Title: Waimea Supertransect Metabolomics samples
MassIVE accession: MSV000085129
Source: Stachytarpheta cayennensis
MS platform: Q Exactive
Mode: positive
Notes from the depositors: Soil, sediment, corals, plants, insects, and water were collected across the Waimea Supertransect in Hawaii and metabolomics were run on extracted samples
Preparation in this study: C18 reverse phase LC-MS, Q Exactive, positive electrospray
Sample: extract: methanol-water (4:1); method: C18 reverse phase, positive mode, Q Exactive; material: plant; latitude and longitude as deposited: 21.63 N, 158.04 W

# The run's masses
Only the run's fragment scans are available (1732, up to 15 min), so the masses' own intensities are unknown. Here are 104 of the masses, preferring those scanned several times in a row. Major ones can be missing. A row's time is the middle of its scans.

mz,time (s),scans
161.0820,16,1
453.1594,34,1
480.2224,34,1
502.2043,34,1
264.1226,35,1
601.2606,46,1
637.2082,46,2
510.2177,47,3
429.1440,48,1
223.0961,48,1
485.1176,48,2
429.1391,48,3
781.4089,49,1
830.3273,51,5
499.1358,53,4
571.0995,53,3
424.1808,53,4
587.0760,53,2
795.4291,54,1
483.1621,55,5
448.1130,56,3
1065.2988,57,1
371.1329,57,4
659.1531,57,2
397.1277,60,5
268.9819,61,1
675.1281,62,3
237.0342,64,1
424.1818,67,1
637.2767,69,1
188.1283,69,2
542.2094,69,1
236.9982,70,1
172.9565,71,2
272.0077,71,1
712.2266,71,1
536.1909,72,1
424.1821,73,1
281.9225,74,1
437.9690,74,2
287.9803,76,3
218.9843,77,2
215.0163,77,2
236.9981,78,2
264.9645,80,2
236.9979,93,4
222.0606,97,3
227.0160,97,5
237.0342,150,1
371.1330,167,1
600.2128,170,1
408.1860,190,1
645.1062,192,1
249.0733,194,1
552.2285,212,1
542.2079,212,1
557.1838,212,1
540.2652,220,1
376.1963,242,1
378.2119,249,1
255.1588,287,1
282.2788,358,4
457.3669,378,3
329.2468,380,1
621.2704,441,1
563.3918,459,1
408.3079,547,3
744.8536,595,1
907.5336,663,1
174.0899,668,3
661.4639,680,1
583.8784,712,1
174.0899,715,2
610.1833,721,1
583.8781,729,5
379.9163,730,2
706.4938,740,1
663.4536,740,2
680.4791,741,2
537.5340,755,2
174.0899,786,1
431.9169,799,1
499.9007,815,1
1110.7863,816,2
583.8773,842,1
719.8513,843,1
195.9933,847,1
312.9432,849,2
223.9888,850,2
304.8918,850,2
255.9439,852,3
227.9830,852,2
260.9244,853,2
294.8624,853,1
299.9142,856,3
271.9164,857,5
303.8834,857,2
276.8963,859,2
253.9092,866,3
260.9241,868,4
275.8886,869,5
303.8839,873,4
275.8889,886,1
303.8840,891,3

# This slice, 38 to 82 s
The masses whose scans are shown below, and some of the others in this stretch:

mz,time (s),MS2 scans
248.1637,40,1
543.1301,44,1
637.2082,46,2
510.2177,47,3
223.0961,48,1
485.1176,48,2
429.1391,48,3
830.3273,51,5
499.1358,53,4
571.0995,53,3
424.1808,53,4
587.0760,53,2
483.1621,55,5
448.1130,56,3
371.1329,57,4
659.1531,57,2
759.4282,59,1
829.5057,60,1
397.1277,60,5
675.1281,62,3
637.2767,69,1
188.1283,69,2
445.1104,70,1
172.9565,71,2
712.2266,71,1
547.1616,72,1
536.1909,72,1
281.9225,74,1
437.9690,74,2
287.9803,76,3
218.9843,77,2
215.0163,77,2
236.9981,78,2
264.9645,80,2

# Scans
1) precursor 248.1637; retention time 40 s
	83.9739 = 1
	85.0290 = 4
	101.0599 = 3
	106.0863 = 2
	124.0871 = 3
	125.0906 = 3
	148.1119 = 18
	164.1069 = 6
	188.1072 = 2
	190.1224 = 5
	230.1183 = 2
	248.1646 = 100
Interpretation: Best ion formula, uncertain: C15H22NO2+.
Fragment ions: m/z 85.0290 C4H5O2+; m/z 101.0599 C5H9O2+; m/z 106.0863 C4H12NO2+; m/z 148.1119 C10H14N+; m/z 164.1069 C10H14NO+ (C5H8O lost); m/z 188.1072 C12H14NO+ (C3H8O lost); m/z 190.1224 C12H16NO+ (C3H6O lost); m/z 248.1646 C15H22NO2+ (precursor)

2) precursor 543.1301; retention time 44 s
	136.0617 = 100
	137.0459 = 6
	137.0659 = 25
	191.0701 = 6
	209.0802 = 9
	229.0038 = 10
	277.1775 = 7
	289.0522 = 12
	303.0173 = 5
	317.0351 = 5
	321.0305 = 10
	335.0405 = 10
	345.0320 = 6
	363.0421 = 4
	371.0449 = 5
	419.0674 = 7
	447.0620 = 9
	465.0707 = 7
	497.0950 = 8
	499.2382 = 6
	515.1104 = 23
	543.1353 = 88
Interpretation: No confident match or formula.

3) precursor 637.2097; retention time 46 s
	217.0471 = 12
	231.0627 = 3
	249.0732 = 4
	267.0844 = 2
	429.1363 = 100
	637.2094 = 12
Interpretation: No annotation.

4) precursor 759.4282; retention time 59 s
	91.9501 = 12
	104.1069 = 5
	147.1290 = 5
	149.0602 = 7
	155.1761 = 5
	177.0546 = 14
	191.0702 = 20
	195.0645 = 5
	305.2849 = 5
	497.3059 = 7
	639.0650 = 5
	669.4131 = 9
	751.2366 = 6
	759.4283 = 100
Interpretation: The ion is C40H64NaO12+.

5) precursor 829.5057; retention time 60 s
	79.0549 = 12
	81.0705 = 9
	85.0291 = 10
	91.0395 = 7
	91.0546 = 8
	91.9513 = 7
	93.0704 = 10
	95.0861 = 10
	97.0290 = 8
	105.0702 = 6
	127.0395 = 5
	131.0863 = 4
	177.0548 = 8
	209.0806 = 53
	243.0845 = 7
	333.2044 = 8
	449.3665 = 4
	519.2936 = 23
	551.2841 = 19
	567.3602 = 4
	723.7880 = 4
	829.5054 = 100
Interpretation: No confident match or formula.

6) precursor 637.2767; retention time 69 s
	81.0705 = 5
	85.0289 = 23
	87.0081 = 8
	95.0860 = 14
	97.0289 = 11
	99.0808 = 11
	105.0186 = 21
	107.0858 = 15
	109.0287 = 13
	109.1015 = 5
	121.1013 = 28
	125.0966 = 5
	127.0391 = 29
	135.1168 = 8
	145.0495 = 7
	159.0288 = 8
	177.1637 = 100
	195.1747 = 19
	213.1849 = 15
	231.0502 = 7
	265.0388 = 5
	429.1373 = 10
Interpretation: Unassigned.

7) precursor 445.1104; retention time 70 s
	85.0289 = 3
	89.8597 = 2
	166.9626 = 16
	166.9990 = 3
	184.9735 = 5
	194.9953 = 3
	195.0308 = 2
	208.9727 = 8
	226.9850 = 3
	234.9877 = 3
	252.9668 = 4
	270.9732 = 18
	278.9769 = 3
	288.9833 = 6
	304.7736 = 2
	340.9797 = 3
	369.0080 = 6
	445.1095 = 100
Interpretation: The ion is C17H26KO11+. This ion alone may not settle the call.

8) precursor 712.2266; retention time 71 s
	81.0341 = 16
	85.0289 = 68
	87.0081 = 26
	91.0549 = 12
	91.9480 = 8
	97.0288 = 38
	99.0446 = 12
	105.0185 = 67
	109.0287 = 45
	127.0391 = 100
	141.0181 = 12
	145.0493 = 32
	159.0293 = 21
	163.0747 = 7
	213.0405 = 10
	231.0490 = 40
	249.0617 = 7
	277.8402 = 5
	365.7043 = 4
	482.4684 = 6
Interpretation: Likely formula C28H38O20 ([M+NH4]+, ion C28H42NO20+).
Fragment ions: m/z 81.0341 C5H5O+; m/z 85.0289 C4H5O2+; m/z 87.0081 C3H3O3+; m/z 91.0549 C7H7+; m/z 97.0288 C5H5O2+; m/z 99.0446 C5H7O2+; m/z 105.0185 C3H5O4+; m/z 109.0287 C6H5O2+; m/z 127.0391 C6H7O3+; m/z 141.0181 C6H5O4+; m/z 145.0493 C6H9O4+; m/z 159.0293 C6H7O5+; m/z 213.0405 C9H9O6+; m/z 249.0617 C9H13O8+

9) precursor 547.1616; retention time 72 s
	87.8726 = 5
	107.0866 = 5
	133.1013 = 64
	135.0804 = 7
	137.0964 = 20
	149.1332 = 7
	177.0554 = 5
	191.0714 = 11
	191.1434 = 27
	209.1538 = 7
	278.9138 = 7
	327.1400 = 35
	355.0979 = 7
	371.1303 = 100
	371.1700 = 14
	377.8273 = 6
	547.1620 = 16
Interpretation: Best ion formula, uncertain: C21H32NaO15+. This ion alone may not settle the call.

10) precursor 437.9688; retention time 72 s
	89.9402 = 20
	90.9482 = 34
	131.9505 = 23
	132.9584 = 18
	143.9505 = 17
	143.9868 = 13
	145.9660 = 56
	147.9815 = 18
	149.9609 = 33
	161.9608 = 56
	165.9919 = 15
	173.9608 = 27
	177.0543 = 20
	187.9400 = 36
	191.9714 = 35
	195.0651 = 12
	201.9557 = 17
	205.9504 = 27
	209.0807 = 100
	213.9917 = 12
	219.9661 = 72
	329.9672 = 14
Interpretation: Reads as inorganic or metal-containing ion.

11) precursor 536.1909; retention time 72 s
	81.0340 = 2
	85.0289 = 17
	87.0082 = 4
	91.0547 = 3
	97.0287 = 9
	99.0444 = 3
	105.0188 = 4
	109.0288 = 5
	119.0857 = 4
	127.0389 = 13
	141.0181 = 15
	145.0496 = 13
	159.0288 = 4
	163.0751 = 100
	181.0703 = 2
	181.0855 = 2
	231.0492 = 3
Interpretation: No confident match or formula.

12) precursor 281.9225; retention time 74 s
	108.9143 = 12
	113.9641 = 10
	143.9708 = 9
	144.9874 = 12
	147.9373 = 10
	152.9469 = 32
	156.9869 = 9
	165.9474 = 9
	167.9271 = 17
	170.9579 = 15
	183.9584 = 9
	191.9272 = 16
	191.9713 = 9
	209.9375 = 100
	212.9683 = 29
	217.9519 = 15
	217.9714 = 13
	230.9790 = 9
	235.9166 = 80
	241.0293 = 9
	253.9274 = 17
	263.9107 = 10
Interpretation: Reads as inorganic or metal-containing ion.

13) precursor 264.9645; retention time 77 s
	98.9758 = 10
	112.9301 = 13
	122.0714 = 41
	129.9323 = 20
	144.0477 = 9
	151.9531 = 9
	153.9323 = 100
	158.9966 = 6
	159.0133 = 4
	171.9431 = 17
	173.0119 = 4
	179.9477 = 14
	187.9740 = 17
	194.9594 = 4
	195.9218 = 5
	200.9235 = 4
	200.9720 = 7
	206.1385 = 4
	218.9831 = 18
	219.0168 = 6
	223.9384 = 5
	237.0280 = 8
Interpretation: Reads as inorganic or metal-containing ion.

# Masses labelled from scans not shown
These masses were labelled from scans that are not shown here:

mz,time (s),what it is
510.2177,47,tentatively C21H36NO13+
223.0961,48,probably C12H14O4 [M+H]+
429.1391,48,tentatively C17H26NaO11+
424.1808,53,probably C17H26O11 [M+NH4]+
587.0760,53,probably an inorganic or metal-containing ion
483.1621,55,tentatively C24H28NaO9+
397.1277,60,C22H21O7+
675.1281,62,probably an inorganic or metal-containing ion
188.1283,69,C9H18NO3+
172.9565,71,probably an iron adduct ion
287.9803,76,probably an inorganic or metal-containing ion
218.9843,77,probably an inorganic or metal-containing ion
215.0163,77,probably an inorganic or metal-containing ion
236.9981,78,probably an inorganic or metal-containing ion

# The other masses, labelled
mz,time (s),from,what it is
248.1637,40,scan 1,tentatively C15H22NO2+
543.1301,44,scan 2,unassigned
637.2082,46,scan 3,unassigned
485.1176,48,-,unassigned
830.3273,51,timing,probably [2M+NH4]+ of the molecule that gives 424.1808 (C17H26O11)
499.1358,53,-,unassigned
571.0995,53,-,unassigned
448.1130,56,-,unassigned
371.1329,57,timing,probably [M+H-2H2O]+ of the molecule that gives 424.1808 (C17H26O11)
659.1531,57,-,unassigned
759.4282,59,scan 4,probably C40H64NaO12+
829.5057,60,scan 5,unassigned
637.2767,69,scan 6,unassigned
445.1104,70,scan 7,probably C17H26KO11+
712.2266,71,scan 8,probably C28H38O20 [M+NH4]+
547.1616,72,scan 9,tentatively C21H32NaO15+
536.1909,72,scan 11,unassigned
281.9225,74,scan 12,probably an inorganic or metal-containing ion
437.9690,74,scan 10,probably an inorganic or metal-containing ion
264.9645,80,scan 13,probably an inorganic or metal-containing ion

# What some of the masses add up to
- At 53 s, 3 masses probably come from one molecule, C17H26O11: 424.1808 [M+NH4]+, 371.1329 [M+H-2H2O]+ and 830.3273 [2M+NH4]+.